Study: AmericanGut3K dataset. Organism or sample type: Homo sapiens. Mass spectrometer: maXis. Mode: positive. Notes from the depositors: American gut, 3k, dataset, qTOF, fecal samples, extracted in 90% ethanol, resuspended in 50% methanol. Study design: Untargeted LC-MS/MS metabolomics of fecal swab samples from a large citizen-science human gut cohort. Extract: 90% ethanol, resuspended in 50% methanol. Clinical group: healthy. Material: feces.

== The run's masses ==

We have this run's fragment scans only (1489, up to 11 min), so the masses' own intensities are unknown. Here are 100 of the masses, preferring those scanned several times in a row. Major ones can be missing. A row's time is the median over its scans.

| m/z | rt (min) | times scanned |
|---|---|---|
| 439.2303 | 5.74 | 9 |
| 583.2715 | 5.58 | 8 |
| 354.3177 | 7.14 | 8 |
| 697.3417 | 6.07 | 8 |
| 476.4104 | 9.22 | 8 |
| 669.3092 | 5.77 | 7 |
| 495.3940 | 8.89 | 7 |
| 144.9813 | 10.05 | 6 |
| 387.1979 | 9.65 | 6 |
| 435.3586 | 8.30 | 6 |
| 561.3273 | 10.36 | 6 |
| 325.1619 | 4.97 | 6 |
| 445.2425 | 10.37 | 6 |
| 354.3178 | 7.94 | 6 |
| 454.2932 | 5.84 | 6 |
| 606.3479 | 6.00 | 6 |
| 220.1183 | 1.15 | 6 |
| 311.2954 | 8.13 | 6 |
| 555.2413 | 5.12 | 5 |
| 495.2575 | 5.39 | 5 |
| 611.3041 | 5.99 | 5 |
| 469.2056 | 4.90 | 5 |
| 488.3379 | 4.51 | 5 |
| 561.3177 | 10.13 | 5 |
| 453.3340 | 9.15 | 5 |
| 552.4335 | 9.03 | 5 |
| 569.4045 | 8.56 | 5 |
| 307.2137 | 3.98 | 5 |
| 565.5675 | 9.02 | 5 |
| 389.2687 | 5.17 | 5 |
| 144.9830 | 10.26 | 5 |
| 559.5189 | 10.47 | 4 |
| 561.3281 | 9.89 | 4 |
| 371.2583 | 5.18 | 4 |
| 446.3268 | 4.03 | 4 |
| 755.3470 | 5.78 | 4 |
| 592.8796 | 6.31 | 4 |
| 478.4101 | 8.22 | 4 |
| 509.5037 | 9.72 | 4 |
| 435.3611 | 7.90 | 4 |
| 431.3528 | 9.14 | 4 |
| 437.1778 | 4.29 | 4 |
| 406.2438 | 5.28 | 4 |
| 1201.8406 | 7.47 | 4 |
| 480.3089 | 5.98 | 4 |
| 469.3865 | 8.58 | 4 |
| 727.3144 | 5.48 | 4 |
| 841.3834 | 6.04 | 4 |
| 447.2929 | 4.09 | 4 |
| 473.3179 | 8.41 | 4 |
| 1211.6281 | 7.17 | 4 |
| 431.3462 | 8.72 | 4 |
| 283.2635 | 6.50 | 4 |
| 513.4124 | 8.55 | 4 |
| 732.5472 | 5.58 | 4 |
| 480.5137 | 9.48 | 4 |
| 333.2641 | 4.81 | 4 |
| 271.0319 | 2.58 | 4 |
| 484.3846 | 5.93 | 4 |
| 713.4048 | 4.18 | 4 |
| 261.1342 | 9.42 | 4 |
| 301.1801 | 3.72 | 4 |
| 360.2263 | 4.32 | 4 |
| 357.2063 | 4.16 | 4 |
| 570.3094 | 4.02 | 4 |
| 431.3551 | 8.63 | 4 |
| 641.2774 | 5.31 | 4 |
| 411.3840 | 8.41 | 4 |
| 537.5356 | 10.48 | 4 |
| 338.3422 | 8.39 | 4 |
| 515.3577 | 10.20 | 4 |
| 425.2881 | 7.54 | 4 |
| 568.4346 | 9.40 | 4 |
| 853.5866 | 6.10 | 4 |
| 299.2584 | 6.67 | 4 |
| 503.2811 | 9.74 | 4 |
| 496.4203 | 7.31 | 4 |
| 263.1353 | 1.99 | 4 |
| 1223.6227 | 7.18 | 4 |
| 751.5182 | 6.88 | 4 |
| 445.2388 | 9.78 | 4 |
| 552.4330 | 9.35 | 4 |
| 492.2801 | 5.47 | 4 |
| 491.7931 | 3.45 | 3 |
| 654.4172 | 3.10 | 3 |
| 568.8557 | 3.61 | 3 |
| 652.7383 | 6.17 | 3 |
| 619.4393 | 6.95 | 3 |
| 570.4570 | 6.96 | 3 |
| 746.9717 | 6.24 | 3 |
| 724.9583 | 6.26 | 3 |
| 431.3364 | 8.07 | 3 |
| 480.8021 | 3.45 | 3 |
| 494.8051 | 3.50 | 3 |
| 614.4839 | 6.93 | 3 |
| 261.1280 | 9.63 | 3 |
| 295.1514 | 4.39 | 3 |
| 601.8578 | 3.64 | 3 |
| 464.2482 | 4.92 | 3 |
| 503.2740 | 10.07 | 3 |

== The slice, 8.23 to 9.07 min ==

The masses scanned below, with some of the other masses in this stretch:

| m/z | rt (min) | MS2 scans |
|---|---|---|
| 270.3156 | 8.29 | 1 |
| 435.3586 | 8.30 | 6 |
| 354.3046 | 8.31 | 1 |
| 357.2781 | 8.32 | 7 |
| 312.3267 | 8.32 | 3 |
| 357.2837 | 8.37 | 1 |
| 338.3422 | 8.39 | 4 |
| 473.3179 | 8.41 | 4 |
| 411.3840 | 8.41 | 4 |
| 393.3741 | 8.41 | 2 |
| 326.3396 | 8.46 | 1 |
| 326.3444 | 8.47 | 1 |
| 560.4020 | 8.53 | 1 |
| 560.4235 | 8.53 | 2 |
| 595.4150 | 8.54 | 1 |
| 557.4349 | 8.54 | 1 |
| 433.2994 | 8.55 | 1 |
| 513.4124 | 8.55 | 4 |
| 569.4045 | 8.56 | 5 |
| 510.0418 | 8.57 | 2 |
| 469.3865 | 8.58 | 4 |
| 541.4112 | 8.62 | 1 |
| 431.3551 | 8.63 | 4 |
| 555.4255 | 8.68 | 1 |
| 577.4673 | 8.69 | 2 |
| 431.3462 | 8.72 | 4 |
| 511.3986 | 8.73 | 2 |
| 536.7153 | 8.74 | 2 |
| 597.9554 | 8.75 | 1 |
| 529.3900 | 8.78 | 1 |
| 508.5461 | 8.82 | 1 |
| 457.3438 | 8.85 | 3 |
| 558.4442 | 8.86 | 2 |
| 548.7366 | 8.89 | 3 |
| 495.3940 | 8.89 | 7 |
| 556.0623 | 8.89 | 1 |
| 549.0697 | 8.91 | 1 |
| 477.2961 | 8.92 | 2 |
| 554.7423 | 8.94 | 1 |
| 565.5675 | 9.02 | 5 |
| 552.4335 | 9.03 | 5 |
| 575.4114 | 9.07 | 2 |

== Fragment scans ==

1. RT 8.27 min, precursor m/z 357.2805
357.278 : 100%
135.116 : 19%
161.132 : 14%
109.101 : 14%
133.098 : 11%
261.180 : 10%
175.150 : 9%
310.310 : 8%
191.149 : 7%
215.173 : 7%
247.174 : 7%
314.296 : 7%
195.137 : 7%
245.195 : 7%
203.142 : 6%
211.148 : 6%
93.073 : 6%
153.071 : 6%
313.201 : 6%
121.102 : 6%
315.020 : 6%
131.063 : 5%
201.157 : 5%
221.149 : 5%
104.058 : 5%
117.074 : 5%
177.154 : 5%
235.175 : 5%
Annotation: Ion formula probably C24H37O2+.

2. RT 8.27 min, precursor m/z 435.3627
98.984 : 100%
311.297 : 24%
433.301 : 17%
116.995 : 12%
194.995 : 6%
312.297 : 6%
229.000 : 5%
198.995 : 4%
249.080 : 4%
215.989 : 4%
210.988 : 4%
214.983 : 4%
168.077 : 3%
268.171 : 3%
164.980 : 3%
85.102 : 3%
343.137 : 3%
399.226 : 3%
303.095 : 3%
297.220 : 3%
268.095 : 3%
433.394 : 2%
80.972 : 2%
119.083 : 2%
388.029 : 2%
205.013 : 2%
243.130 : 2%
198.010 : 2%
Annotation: Ion formula probably C24H52O4P+. (p = 0.61).
Possible structures for C24H51O4P [M+H]+ (probability):
0.49 didodecyl hydrogen phosphate, CCCCCCCCCCCCOP(=O)(O)OCCCCCCCCCCCC
0.51 none of these
Peak formulas, by exact mass:
98.984 H4O4P+

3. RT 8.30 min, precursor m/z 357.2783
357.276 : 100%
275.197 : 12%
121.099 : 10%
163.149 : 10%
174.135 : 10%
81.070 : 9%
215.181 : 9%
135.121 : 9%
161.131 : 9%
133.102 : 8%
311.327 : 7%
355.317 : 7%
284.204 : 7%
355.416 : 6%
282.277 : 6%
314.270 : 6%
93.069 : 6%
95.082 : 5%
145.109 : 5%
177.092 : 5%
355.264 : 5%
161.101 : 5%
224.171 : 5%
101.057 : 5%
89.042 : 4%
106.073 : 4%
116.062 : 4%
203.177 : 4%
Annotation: Ion formula probably C24H37O2+.

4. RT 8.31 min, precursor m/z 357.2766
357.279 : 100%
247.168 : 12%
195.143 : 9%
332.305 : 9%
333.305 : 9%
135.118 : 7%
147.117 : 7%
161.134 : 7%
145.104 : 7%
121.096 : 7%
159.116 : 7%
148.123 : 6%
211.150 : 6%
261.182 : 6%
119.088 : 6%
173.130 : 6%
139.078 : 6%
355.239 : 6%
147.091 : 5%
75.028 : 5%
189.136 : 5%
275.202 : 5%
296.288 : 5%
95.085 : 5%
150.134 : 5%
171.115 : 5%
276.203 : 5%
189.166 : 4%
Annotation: Ion formula probably C24H37O2+. This scan alone may not settle the call.

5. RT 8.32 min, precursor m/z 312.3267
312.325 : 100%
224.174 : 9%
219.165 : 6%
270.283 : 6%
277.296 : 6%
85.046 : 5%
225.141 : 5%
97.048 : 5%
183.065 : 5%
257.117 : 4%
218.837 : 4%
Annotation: Ion formula probably C20H42NO+. This scan alone may not settle the call.

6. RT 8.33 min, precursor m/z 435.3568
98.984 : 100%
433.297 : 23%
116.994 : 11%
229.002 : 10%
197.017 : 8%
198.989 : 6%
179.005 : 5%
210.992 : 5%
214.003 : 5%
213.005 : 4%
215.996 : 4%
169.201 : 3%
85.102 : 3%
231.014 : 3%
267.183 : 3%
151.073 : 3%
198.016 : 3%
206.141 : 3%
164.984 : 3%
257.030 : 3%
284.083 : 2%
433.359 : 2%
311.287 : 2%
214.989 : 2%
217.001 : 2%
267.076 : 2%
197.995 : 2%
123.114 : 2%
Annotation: Tentatively Tris(2-ethylhexyl)phosphate, CCCCC(CC)COP(=O)(OCC(CC)CCCC)OCC(CC)CCCC (C24H51O4P, [M+H]+). (p = 0.63). Class: Organic phosphoric acids and derivatives.
Possible structures for C24H51O4P [M+H]+ (probability):
0.63 Tris(2-ethylhexyl)phosphate, CCCCC(CC)COP(=O)(OCC(CC)CCCC)OCC(CC)CCCC
0.08 dodecyl dihexyl phosphate, CCCCCCCCCCCCOP(=O)(OCCCCCC)OCCCCCC
0.06 trioctyl phosphate, CCCCCCCCOP(=O)(OCCCCCCCC)OCCCCCCCC
0.03 didodecyl hydrogen phosphate, CCCCCCCCCCCCOP(=O)(O)OCCCCCCCCCCCC
0.20 none of these
Peak formulas, by exact mass:
98.984 H4O4P+

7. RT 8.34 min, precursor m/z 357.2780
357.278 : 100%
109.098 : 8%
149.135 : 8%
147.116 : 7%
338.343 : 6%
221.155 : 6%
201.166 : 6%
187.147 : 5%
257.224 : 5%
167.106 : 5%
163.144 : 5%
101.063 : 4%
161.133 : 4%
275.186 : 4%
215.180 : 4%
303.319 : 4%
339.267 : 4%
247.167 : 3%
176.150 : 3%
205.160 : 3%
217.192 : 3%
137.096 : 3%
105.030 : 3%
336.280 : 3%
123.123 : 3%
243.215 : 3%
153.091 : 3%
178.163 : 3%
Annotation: Ion formula probably C24H37O2+.

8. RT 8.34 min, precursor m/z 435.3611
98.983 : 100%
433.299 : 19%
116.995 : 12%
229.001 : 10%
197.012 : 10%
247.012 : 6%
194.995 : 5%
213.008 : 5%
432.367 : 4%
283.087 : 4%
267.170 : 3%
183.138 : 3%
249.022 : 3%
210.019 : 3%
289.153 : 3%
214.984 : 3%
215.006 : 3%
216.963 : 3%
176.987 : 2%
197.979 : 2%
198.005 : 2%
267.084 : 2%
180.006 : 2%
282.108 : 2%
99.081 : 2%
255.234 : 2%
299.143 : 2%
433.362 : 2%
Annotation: Tentatively Tris(2-ethylhexyl)phosphate, CCCCC(CC)COP(=O)(OCC(CC)CCCC)OCC(CC)CCCC (C24H51O4P, [M+H]+). (p = 0.63). Class: Organic phosphoric acids and derivatives.
Possible structures for C24H51O4P [M+H]+ (probability):
0.63 Tris(2-ethylhexyl)phosphate, CCCCC(CC)COP(=O)(OCC(CC)CCCC)OCC(CC)CCCC
0.08 dodecyl dihexyl phosphate, CCCCCCCCCCCCOP(=O)(OCCCCCC)OCCCCCC
0.06 trioctyl phosphate, CCCCCCCCOP(=O)(OCCCCCCCC)OCCCCCCCC
0.03 didodecyl hydrogen phosphate, CCCCCCCCCCCCOP(=O)(O)OCCCCCCCCCCCC
0.20 none of these
Peak formulas, by exact mass:
98.983 H4O4P+

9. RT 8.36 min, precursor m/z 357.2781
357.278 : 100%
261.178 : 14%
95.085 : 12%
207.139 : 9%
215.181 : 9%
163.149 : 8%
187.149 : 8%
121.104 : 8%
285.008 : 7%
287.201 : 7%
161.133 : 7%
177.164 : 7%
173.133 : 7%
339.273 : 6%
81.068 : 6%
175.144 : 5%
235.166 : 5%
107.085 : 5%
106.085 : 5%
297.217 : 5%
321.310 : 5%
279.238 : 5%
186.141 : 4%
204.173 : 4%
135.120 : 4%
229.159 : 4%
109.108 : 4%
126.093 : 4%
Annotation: Ion formula probably C24H37O2+.

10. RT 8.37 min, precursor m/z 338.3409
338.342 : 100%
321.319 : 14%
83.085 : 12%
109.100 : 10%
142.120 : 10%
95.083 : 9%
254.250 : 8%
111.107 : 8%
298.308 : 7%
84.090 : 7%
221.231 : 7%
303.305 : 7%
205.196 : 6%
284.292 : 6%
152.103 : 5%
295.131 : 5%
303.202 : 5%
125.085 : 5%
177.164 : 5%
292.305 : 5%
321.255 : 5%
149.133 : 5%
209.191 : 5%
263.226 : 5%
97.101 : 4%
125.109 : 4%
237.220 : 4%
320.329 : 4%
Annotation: C22H44NO+; most likely C22H43NO as [M+H]+. No structure assigned.

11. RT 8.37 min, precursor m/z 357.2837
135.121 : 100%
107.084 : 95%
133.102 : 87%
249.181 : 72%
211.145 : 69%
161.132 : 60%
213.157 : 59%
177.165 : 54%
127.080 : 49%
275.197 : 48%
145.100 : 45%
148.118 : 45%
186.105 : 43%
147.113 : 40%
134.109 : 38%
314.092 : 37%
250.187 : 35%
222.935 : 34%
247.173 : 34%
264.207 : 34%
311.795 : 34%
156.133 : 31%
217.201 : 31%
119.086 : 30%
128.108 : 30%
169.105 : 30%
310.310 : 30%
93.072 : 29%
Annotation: Fragments with one fitting formula: 133.102 C10H13+, 119.086 C9H11+.

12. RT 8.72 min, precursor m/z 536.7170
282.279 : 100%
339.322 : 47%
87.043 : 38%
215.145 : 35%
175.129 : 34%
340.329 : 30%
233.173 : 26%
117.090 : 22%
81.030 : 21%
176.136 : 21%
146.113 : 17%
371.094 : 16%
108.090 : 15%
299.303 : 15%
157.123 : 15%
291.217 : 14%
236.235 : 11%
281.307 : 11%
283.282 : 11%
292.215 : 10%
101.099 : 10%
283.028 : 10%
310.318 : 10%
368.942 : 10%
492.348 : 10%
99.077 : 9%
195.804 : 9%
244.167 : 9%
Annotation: Fragments with one fitting formula: 157.123 C9H17O2+, 87.043 C4H7O2+.

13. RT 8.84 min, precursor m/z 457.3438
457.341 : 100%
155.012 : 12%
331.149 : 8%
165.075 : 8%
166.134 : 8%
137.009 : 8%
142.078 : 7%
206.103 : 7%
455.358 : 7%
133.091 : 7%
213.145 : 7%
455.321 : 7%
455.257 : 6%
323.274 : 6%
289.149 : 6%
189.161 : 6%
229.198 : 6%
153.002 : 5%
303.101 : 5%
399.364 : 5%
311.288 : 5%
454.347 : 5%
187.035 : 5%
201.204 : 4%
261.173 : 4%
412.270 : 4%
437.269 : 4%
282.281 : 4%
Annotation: Ion formula probably C28H45N2O3+. This scan alone may not settle the call.

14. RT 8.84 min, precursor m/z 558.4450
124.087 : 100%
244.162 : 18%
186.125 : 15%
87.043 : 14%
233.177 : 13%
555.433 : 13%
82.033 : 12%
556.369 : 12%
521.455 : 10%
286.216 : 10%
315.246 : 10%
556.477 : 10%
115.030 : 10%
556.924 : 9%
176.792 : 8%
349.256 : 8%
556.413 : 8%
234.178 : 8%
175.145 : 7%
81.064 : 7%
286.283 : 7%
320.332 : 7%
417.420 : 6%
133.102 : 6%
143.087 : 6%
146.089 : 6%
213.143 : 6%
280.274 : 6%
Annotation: Fragments with one fitting formula: 133.102 C10H13+.

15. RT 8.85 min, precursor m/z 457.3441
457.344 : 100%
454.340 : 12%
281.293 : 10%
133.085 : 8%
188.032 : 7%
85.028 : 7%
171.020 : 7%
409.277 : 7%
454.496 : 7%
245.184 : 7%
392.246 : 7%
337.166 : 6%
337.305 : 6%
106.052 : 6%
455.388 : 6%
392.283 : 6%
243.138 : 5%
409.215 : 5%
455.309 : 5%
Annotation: Ion formula probably C28H45N2O3+. This scan alone may not settle the call.

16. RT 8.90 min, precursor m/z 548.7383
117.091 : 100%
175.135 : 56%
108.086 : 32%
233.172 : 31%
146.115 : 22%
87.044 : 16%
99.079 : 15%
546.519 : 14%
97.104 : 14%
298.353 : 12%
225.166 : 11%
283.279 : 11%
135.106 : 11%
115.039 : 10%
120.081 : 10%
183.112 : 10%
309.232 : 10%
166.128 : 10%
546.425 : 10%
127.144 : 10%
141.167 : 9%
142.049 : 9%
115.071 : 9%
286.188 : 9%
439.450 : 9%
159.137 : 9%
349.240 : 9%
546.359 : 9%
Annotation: Fragments with one fitting formula: 120.081 C8H10N+, 117.091 C6H13O2+, 115.039 C5H7O3+, 87.044 C4H7O2+.

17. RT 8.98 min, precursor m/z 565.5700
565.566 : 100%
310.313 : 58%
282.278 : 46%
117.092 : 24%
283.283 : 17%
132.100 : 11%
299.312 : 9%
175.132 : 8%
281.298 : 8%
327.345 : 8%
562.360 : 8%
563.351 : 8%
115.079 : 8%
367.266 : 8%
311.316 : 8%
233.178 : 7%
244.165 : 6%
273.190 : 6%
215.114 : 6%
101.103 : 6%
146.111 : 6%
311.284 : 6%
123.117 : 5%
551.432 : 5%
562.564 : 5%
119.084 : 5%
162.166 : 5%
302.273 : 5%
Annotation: Ion formula probably C36H73N2O2+. This scan alone may not settle the call.

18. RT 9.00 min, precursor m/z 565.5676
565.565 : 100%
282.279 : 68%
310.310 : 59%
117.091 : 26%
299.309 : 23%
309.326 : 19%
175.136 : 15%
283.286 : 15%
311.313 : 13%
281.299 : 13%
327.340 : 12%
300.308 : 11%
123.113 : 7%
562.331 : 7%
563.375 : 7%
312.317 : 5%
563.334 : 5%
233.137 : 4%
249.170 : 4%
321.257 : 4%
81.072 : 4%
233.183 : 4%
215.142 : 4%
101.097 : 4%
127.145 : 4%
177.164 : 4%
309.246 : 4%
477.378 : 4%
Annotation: Ion formula probably C36H73N2O2+. (p = 0.63).
Possible structures for C36H72N2O2 [M+H]+ (probability):
0.29 N-[2-(hexadecanoylamino)ethyl]octadecanamide, CCCCCCCCCCCCCCCCCC(=O)NCCNC(=O)CCCCCCCCCCCCCCC
0.11 N-[4-(hexadecanoylamino)butyl]hexadecanamide, CCCCCCCCCCCCCCCC(=O)NCCCCNC(=O)CCCCCCCCCCCCCCC
0.60 none of these
Peak formulas, by exact mass:
117.091 C6H13O2+
175.136 C12H17N+•
177.164 C13H21+
282.279 C18H36NO+
309.326 C20H41N2+
310.310 C20H40NO+
565.565 precursor

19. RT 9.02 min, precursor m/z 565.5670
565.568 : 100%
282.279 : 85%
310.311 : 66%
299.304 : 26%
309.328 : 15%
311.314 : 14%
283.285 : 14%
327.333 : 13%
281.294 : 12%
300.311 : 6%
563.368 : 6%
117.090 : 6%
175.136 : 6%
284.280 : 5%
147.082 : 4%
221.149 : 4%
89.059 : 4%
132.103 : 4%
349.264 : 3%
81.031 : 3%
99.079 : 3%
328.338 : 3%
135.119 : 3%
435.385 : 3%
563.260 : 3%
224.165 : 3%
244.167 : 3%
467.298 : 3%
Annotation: [M+H]+ of C36H72N2O2; probably N-[2-(hexadecanoylamino)ethyl]octadecanamide, CCCCCCCCCCCCCCCCCC(=O)NCCNC(=O)CCCCCCCCCCCCCCC or a near isomer. (p = 0.71).
Peak formulas, by exact mass:
117.090 C6H13O2+
132.103 C6H14NO2+
281.294 C18H37N2+
282.279 C18H36NO+
299.304 C18H39N2O+
309.328 C20H41N2+
310.311 C20H40NO+
565.568 precursor

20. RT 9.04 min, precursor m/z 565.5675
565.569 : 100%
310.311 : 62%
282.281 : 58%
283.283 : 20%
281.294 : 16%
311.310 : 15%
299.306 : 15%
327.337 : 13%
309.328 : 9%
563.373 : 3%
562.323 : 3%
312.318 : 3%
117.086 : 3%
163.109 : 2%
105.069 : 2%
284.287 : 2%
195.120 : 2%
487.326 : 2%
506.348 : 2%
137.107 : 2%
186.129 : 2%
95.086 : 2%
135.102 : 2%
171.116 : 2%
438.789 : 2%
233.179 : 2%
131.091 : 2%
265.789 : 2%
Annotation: [M+H]+ of C36H72N2O2; probably N-[2-(hexadecanoylamino)ethyl]octadecanamide, CCCCCCCCCCCCCCCCCC(=O)NCCNC(=O)CCCCCCCCCCCCCCC or a near isomer. (p = 0.74). Class: Fatty Acyls. This scan alone may not settle the call.
Peak formulas, by exact mass:
281.294 C18H37N2+
299.306 C18H39N2O+
310.311 C20H40NO+
327.337 C20H43N2O+
565.569 precursor

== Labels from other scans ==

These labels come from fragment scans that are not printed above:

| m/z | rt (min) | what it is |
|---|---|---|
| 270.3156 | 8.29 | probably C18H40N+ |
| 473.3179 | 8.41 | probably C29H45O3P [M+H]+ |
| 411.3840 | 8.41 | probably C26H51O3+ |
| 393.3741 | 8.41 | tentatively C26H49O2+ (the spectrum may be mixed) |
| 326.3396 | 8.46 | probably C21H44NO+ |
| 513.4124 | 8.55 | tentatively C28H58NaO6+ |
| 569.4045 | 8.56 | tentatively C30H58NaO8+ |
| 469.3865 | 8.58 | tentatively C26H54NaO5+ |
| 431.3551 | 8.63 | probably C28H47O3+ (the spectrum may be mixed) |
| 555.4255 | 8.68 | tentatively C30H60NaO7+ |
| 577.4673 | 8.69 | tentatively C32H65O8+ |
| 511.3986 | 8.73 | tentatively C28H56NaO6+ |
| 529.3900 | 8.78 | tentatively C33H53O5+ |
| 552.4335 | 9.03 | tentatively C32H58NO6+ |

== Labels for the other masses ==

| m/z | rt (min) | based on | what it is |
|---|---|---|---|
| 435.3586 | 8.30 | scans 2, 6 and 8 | tentatively Tris(2-ethylhexyl)phosphate, C24H51O4P [M+H]+, usually a lab contaminant |
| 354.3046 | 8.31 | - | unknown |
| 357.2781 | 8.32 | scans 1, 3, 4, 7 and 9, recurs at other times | tentatively C24H37O2+ (perhaps background, or a peak's tail) |
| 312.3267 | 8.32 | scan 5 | tentatively C20H42NO+ |
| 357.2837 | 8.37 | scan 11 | unknown |
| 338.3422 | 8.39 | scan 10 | probably C22H43NO [M+H]+ |
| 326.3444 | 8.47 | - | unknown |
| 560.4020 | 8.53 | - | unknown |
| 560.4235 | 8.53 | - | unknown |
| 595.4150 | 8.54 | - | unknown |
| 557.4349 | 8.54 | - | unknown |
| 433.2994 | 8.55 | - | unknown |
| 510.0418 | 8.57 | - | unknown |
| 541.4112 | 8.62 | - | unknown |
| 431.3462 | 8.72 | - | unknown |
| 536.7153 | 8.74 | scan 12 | unknown |
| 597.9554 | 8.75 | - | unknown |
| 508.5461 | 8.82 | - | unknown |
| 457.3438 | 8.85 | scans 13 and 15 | tentatively C28H45N2O3+ |
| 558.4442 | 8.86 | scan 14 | unknown |
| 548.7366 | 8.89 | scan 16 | unknown |
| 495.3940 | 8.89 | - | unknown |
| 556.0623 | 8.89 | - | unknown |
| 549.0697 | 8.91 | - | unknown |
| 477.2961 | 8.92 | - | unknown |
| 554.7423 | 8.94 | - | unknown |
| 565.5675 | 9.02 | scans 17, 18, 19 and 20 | likely N-[2-(hexadecanoylamino)ethyl]octadecanamide or an isomer, C36H72N2O2 [M+H]+, usually a lab contaminant |
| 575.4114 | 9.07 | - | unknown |